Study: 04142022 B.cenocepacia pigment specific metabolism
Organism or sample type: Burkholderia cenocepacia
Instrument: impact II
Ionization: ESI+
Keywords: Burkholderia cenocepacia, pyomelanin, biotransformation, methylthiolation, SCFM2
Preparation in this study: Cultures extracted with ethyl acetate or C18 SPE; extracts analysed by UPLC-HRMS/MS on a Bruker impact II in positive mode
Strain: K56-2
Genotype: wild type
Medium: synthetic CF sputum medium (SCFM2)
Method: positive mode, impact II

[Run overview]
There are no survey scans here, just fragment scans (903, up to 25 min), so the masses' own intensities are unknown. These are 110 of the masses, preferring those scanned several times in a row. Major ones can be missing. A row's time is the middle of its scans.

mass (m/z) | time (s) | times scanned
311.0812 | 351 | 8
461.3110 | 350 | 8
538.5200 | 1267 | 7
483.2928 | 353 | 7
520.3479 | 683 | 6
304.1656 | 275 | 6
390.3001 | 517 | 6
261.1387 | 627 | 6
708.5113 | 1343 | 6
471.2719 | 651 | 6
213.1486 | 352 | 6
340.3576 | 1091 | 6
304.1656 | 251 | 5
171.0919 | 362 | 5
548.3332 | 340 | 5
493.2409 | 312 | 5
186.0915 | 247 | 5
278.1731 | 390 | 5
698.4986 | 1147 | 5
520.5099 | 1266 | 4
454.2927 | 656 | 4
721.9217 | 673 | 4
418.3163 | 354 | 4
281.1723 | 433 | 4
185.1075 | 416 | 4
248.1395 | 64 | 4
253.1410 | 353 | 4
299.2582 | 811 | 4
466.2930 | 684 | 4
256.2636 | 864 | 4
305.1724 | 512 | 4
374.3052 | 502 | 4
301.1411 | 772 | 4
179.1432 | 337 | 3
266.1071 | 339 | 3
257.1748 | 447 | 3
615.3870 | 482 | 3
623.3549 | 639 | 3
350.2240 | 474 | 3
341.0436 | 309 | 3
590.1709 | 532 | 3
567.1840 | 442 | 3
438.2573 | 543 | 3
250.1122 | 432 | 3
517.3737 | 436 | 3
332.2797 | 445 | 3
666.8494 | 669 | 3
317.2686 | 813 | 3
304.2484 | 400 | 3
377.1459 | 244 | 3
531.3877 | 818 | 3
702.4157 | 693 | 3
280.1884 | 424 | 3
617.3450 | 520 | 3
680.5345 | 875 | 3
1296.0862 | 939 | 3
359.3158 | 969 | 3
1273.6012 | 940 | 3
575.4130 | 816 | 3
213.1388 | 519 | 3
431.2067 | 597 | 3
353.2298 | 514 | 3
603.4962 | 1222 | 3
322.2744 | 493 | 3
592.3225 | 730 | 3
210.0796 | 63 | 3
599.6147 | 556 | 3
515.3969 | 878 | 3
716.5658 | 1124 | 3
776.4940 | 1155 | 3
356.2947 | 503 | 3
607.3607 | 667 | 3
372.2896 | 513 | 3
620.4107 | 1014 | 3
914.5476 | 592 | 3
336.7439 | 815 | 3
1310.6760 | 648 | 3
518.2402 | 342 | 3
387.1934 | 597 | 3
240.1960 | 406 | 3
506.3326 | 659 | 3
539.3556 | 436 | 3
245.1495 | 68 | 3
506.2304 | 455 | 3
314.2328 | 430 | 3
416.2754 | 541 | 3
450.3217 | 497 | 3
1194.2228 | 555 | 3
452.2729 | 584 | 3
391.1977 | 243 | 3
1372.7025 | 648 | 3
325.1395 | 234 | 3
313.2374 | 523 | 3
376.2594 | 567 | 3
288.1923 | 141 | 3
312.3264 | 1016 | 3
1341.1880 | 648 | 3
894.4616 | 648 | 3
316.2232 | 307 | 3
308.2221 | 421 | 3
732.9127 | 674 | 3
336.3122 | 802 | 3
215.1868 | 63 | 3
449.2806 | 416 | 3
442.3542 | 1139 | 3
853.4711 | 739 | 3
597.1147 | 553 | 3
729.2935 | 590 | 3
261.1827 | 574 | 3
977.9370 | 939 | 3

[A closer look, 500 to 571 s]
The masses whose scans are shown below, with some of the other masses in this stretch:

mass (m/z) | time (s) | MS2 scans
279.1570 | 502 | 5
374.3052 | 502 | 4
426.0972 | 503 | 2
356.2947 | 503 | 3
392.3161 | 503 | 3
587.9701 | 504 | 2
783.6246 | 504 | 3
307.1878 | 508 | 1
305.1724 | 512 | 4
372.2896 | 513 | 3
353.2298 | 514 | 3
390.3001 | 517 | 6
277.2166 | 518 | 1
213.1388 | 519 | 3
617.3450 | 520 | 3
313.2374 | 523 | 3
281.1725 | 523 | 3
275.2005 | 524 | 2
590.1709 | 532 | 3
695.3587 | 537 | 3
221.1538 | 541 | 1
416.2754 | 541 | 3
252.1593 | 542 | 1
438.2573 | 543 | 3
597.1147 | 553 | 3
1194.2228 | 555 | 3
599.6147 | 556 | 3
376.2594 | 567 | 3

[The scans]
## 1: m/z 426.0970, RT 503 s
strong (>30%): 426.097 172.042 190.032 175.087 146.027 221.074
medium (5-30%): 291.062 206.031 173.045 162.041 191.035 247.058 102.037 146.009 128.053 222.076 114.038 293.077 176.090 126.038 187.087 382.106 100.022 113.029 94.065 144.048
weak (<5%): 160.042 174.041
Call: Likely formula C18H23N3O3S3 ([M+H]+, ion C18H24N3O3S3+). Confidence 0.78.
Possible structures for C18H23N3O3S3 [M+H]+ (probability):
- CN1C(C(=O)O)CSC1C1CSC(C2CSC(c3ccccc3O)=N2)N1C (in silico) (15%)
- something else (85%)
Peak assignments:
- 94.065 = C6H8N+
- 100.022 = C4H6NS+
- 102.037 = C4H8NS+
- 114.038 = C5H8NS+
- 126.038 = C6H8NS+
- 128.053 = C6H10NS+
- 144.048 = C6H10NOS+
- 146.009 = C5H8NS2+
- 146.027 = C5H8NO2S+
- 160.042 = C6H10NO2S+
- 162.041 = C6H12NS2+
- 172.042 = C7H10NO2S+
- 174.041 = C7H12NS2+
- 175.087 = C10H11N2O+
- 187.087 = C11H11N2O+
- 190.032 = C10H8NOS+
- 206.031 = C7H12NO2S2+
- 221.074 = C11H13N2OS+
- 291.062 = C14H15N2OS2+
- 426.097 = C18H24N3O3S3+ (precursor)

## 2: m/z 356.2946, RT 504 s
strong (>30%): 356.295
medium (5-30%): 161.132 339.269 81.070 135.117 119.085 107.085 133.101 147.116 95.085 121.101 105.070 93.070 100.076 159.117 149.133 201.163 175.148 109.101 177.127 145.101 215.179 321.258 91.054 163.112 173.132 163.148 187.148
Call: The ion is C24H38NO+. Confidence 0.99. Likely class: Steroids and steroid derivatives.
Peak assignments:
- 81.070 = C6H9+
- 91.054 = C7H7+
- 93.070 = C7H9+
- 95.085 = C7H11+
- 100.076 = C5H10NO+
- 105.070 = C8H9+
- 107.085 = C8H11+
- 109.101 = C8H13+
- 119.085 = C9H11+
- 121.101 = C9H13+
- 133.101 = C10H13+
- 135.117 = C10H15+
- 145.101 = C11H13+
- 147.116 = C11H15+
- 149.133 = C11H17+
- 159.117 = C12H15+
- 161.132 = C12H17+
- 163.112 = C11H15O+
- 163.148 = C12H19+
- 173.132 = C13H17+
- 175.148 = C13H19+
- 177.127 = C12H17O+
- 187.148 = C14H19+
- 201.163 = C15H21+
- 215.179 = C16H23+
- 321.258 = C24H33+ loss of H2O + NH3
- 339.269 = C24H35O+ loss of NH3
- 356.295 = C24H38NO+ (precursor)

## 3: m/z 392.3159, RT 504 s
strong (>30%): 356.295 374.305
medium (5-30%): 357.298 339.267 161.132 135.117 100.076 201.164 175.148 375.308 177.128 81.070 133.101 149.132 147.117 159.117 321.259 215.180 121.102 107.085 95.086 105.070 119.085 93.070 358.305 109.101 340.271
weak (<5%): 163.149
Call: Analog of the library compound (CC(CCC(=O)OCCN)C1CCC2C3CC(O)C4CC(O)CCC4(C)C3CCC12C); mass difference -44.0262, -C2H4O. That gives C24H41NO3 ([M+H]+). The scaffold is a hypothesis.
Peak assignments:
- 93.070 = C7H9+
- 95.086 = C7H11+
- 100.076 = C5H10NO+
- 105.070 = C8H9+
- 107.085 = C8H11+
- 119.085 = C9H11+
- 121.102 = C9H13+
- 133.101 = C10H13+
- 135.117 = C10H15+
- 147.117 = C11H15+
- 149.132 = C11H17+
- 159.117 = C12H15+
- 161.132 = C12H17+
- 163.149 = C12H19+
- 175.148 = C13H19+
- 177.128 = C12H17O+
- 201.164 = C15H21+
- 215.180 = C16H23+
- 356.295 = C24H38NO+ loss of 2 H2O
- 374.305 = C24H40NO2+ loss of H2O

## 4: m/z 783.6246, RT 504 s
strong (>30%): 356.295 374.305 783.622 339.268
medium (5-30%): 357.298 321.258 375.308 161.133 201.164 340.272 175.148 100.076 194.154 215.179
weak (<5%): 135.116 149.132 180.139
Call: Appears at about the same time as scan 3, and the two masses fit one molecule, C24H41NO3, as [M+H]+ there and [2M+H]+ here. The ion is then C48H83N2O6+.
Peak assignments:
- 100.076 = C5H10NO+
- 135.116 = C10H15+
- 149.132 = C11H17+
- 161.133 = C12H17+
- 175.148 = C13H19+
- 180.139 = C11H18NO+
- 194.154 = C12H20NO+
- 201.164 = C15H21+
- 215.179 = C16H23+
- 321.258 = C24H33+
- 339.268 = C24H35O+
- 356.295 = C24H38NO+
- 374.305 = C24H40NO2+
- 783.622 = C48H83N2O6+ (precursor)

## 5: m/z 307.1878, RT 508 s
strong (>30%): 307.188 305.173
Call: Best ion formula, uncertain: C16H28NaO4+. This scan alone may not settle the call.

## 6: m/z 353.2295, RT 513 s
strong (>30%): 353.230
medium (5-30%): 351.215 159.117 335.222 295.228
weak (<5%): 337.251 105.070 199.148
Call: Best ion formula, uncertain: C18H34NaO5+.

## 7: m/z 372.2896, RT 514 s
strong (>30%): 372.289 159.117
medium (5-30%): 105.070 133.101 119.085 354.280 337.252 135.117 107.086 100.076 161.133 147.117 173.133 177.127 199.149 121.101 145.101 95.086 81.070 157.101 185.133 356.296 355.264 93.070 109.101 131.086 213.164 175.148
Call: The ion is C24H38NO2+. Confidence 0.99. Likely class: Steroids and steroid derivatives.
Peak assignments:
- 81.070 = C6H9+
- 93.070 = C7H9+
- 95.086 = C7H11+
- 100.076 = C5H10NO+
- 105.070 = C8H9+
- 107.086 = C8H11+
- 109.101 = C8H13+
- 119.085 = C9H11+
- 121.101 = C9H13+
- 131.086 = C10H11+
- 133.101 = C10H13+
- 135.117 = C10H15+
- 145.101 = C11H13+
- 147.117 = C11H15+
- 157.101 = C12H13+
- 159.117 = C12H15+
- 161.133 = C12H17+
- 173.133 = C13H17+
- 175.148 = C13H19+
- 177.127 = C12H17O+
- 185.133 = C14H17+
- 199.149 = C15H19+
- 213.164 = C16H21+
- 354.280 = C24H36NO+ loss of H2O
- 355.264 = C24H35O2+ loss of NH3
- 372.289 = C24H38NO2+ (precursor)

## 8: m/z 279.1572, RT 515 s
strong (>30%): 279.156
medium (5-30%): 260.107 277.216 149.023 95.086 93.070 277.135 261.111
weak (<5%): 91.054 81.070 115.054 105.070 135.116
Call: Best ion formula, uncertain: C14H24NaO4+. This spectrum alone may not be enough to confirm it.

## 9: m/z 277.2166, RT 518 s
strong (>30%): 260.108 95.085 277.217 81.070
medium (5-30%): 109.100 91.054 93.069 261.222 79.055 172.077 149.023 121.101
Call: The ion is C18H29O2+. Confidence 1.00.
Possible structures for C18H28O2 [M+H]+ (probability):
- Bolandiol, CC12CCC3C4CCC(O)C=C4CCC3C1CCC2O (11%)
- something else (89%)
Peak assignments:
- 79.055 = C6H7+
- 81.070 = C6H9+
- 91.054 = C7H7+
- 93.069 = C7H9+
- 95.085 = C7H11+
- 121.101 = C9H13+
- 277.217 = C18H29O2+ (precursor)

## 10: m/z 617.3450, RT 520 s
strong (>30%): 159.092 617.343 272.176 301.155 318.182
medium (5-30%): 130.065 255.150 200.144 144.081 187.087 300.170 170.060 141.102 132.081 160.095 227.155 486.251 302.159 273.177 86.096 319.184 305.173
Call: Likely formula C34H44N6O5 ([M+H]+, ion C34H45N6O5+). Confidence 1.00. Likely class: Polypeptides.
Peak assignments:
- 86.096 = C5H12N+
- 130.065 = C9H8N+
- 132.081 = C9H10N+
- 141.102 = C7H13N2O+
- 144.081 = C10H10N+
- 159.092 = C10H11N2+
- 170.060 = C11H8NO+
- 187.087 = C11H11N2O+
- 200.144 = C14H18N+
- 227.155 = C15H19N2+
- 255.150 = C16H19N2O+
- 272.176 = C16H22N3O+
- 300.170 = C17H22N3O2+
- 301.155 = C17H21N2O3+
- 305.173 = C14H21N6O2+
- 318.182 = C17H24N3O3+
- 486.251 = C28H32N5O3+
- 617.343 = C34H45N6O5+ (precursor)

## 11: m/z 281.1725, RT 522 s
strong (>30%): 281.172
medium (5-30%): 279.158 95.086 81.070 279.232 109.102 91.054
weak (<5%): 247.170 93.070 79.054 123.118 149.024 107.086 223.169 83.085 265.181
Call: Likely formula C14H26O4 ([M+Na]+, ion C14H26NaO4+). Confidence 0.97.
Possible structures for C14H26O4 [M+Na]+ (probability):
- Tetradecanedioic acid, O=C(O)CCCCCCCCCCCCC(=O)O (39%)
- something else (61%)
Peak assignments:
- 79.054 = C6H7+
- 81.070 = C6H9+
- 83.085 = C6H11+
- 91.054 = C7H7+
- 93.070 = C7H9+
- 95.086 = C7H11+
- 107.086 = C8H11+
- 109.102 = C8H13+
- 123.118 = C9H15+
- 223.169 = C14H23O2+
- 281.172 = C14H26NaO4+ (precursor)

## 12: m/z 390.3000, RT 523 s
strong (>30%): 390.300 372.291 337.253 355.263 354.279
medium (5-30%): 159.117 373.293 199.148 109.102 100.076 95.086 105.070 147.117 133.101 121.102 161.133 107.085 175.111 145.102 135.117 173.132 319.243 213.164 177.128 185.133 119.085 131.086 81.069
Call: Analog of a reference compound (CC(CCC(=O)O)C1CCC2C3CC(=O)C4CC(O)CCC4(C)C3CCC12C); mass difference -0.9840, +HN -O. Ion C24H40NO3+, neutral C24H39NO3. The link is tentative.
Peak assignments:
- 81.069 = C6H9+
- 95.086 = C7H11+
- 100.076 = C5H10NO+
- 105.070 = C8H9+
- 107.085 = C8H11+
- 109.102 = C8H13+
- 119.085 = C9H11+
- 121.102 = C9H13+
- 133.101 = C10H13+
- 135.117 = C10H15+
- 145.102 = C11H13+
- 147.117 = C11H15+
- 159.117 = C12H15+
- 161.133 = C12H17+
- 173.132 = C13H17+
- 175.111 = C12H15O+
- 177.128 = C12H17O+
- 185.133 = C14H17+
- 199.148 = C15H19+
- 213.164 = C16H21+
- 337.253 = C24H33O+ loss of 2 H2O + NH3
- 354.279 = C24H36NO+ loss of 2 H2O
- 355.263 = C24H35O2+ loss of H2O + NH3
- 372.291 = C24H38NO2+ loss of H2O
- 390.300 = C24H40NO3+ (precursor)

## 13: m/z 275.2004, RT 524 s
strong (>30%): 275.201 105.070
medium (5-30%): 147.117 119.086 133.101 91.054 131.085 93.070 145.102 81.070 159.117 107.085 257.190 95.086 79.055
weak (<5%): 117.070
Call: The ion is C18H27O2+. Confidence 1.00. Likely class: Fatty Acyls.
Peak assignments:
- 79.055 = C6H7+
- 81.070 = C6H9+
- 91.054 = C7H7+
- 93.070 = C7H9+
- 95.086 = C7H11+
- 105.070 = C8H9+
- 107.085 = C8H11+
- 117.070 = C9H9+
- 119.086 = C9H11+
- 131.085 = C10H11+
- 133.101 = C10H13+
- 145.102 = C11H13+
- 147.117 = C11H15+
- 159.117 = C12H15+
- 257.190 = C18H25O+ loss of H2O
- 275.201 = C18H27O2+ (precursor)

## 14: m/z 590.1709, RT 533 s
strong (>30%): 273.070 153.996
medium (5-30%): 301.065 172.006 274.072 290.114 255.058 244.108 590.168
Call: Best ion formula, uncertain: C29H28N5O7S+. Confidence 0.61.
Peak assignments:
- 153.996 = C6H4NO2S+
- 172.006 = C6H6NO3S+
- 255.058 = C14H11N2OS+
- 590.168 = C29H28N5O7S+ (precursor)

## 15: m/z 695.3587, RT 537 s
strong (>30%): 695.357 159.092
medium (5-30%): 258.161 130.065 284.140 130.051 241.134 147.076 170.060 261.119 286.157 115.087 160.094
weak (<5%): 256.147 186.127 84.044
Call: Fragments with one fitting formula: 159.092 C10H11N2+, 130.065 C9H8N+, 115.087 C5H11N2O+. Commonly read as 159.092 (tryptophan immonium), 130.065 (indole methylene), though other structures fit.

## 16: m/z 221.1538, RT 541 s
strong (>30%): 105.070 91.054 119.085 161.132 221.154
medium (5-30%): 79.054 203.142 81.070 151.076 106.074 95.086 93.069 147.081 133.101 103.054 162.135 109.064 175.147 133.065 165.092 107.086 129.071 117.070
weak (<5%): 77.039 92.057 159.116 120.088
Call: The ion is C14H21O2+. Confidence 0.99.
Peak assignments:
- 77.039 = C6H5+
- 79.054 = C6H7+
- 81.070 = C6H9+
- 91.054 = C7H7+
- 93.069 = C7H9+
- 95.086 = C7H11+
- 103.054 = C8H7+
- 105.070 = C8H9+
- 107.086 = C8H11+
- 109.064 = C7H9O+
- 117.070 = C9H9+
- 119.085 = C9H11+
- 133.065 = C9H9O+ loss of C5H12O
- 133.101 = C10H13+ loss of C4H8O2
- 147.081 = C10H11O+ loss of C4H10O
- 151.076 = C9H11O2+ loss of C5H10
- 161.132 = C12H17+ loss of C2H4O2
- 165.092 = C10H13O2+ loss of C4H8
- 175.147 = C13H19+ loss of CH2O2
- 203.142 = C14H19O+ loss of H2O
- 221.154 = C14H21O2+ (precursor)

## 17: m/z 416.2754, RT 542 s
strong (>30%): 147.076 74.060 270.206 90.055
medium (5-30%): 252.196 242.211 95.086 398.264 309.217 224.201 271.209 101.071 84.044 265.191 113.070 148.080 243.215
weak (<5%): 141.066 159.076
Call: Likely formula C20H37N3O6 ([M+H]+, ion C20H38N3O6+). Confidence 0.99. Likely class: Carboxylic acids and derivatives.
Peak assignments:
- 74.060 = C3H8NO+
- 84.044 = C4H6NO+
- 90.055 = C3H8NO2+
- 95.086 = C7H11+
- 101.071 = C4H9N2O+
- 113.070 = C5H9N2O+
- 141.066 = C6H9N2O2+
- 147.076 = C5H11N2O3+
- 159.076 = C6H11N2O3+
- 224.201 = C14H26NO+
- 242.211 = C14H28NO2+
- 252.196 = C15H26NO2+
- 265.191 = C15H25N2O2+
- 270.206 = C15H28NO3+
- 309.217 = C17H29N2O3+

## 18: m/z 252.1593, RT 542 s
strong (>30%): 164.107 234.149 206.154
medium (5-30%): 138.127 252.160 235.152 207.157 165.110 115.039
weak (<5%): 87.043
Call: Likely formula C14H21NO3 ([M+H]+, ion C14H22NO3+). Confidence 0.99.
Peak assignments:
- 87.043 = C4H7O2+
- 115.039 = C5H7O3+
- 138.127 = C9H16N+
- 164.107 = C10H14NO+ loss of C4H8O2
- 206.154 = C13H20NO+ loss of CH2O2
- 234.149 = C14H20NO2+ loss of H2O
- 252.160 = C14H22NO3+ (precursor)

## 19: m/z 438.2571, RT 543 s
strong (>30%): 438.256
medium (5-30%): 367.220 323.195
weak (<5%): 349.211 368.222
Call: Appears at about the same time as scan 17, and the two masses fit one molecule, C20H37N3O6, as [M+H]+ there and [M+Na]+ here. The ion is then C20H37N3NaO6+.
Peak assignments:
- 323.195 = C15H28N2NaO4+
- 349.211 = C17H30N2NaO4+ loss of C3H7NO2
- 367.220 = C17H32N2NaO5+ loss of C3H5NO
- 438.256 = C20H37N3NaO6+ (precursor)

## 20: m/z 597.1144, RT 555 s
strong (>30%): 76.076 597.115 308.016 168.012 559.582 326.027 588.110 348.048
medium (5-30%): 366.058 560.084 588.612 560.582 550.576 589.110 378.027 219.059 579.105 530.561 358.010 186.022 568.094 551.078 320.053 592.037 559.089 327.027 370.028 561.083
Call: Best formula C21H18F2N8O11 as [M+H]+; not identified further.
Peak assignments:
- 76.076 = C3H10NO+
- 186.022 = C5H2F2N5O+
- 560.084 = C21H14F2N8O9+•
- 579.105 = C21H17F2N8O10+ loss of H2O
- 597.115 = C21H19F2N8O11+ (precursor)

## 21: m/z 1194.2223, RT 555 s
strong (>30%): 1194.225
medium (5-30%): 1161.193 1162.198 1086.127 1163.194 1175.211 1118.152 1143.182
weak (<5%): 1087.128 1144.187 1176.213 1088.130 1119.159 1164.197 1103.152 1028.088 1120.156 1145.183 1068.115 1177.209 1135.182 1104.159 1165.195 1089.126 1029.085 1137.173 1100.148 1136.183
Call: Losses from the precursor: H2O to 1176.213, CH4O to 1162.198.

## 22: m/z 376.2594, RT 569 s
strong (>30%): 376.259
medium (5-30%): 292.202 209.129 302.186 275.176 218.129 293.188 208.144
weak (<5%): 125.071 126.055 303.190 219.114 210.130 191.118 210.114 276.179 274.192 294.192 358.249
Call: Likely CC(C)(C)C(=O)Nc1cc(NC(=O)C(C)(C)C)cc(NC(=O)C(C)(C)C)c1 (C21H33N3O3, [M+H]+). Confidence 0.71. Likely class: Benzene and substituted derivatives.
Possible structures for C21H33N3O3 [M+H]+ (probability):
- CC(C)(C)C(=O)Nc1cc(NC(=O)C(C)(C)C)cc(NC(=O)C(C)(C)C)c1 (71%)
- something else (29%)
Peak assignments:
- 125.071 = C6H9N2O+
- 126.055 = C6H8NO2+
- 191.118 = C11H15N2O+
- 208.144 = C11H18N3O+
- 209.129 = C11H17N2O2+
- 218.129 = C12H16N3O+
- 274.192 = C16H24N3O+
- 275.176 = C16H23N2O2+ (*c1cc(NC(=O)C(C)(C)C)cc(NC(=O)C(C)(C)C)c1)
- 292.202 = C16H26N3O2+ (*Nc1cc(NC(=O)C(C)(C)C)cc(NC(=O)C(C)(C)C)c1)
- 302.186 = C17H24N3O2+ loss of C4H10O
- 358.249 = C21H32N3O2+ loss of H2O
- 376.259 = C21H34N3O3+ (precursor)

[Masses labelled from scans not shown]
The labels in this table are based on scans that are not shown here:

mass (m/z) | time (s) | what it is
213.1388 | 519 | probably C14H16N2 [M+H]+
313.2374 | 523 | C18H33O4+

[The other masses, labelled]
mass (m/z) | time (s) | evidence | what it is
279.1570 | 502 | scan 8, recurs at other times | tentatively C14H24NaO4+ (perhaps background, or a peak's tail)
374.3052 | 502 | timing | probably [M+H-H2O]+ of the molecule that gives 392.3161 (C24H41NO3)
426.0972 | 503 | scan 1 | probably C18H23N3O3S3 [M+H]+
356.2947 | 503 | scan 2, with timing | probably [M+H-2H2O]+ of the molecule that gives 392.3161 (C24H41NO3)
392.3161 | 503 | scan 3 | probably C24H41NO3 [M+H]+
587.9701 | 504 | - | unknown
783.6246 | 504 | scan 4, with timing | probably [2M+H]+ of the molecule that gives 392.3161 (C24H41NO3)
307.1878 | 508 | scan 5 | tentatively C16H28NaO4+
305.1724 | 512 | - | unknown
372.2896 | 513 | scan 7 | C24H38NO2+
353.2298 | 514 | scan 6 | tentatively C18H34NaO5+
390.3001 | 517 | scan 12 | C24H40NO3+
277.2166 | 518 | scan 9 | C18H29O2+
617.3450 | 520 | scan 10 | probably C34H44N6O5 [M+H]+
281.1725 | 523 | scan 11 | probably C14H26O4 [M+Na]+
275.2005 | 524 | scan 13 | C18H27O2+
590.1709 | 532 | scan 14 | tentatively C29H28N5O7S+
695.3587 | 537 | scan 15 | unknown
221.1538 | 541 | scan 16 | C14H21O2+
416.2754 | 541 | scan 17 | probably C20H37N3O6 [M+H]+
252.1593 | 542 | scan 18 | probably C14H21NO3 [M+H]+
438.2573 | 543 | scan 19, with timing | probably [M+Na]+ of the molecule that gives 416.2754 (C20H37N3O6)
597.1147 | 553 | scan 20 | probably C21H18F2N8O11 [M+H]+
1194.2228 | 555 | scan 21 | unknown
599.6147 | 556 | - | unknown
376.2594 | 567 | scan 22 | likely CC(C)(C)C(=O)Nc1cc(NC(=O)C(C)(C)C)cc(NC(=O)C(C)(C)C)c1, C21H33N3O3 [M+H]+, usually a lab contaminant

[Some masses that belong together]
- At 503 s, 4 masses probably come from one molecule, C24H41NO3: 392.3161 [M+H]+, 374.3052 [M+H-H2O]+, 356.2947 [M+H-2H2O]+ and 783.6246 [2M+H]+.
- At 541 s, 2 masses probably come from one molecule, C20H37N3O6: 416.2754 [M+H]+ and 438.2573 [M+Na]+.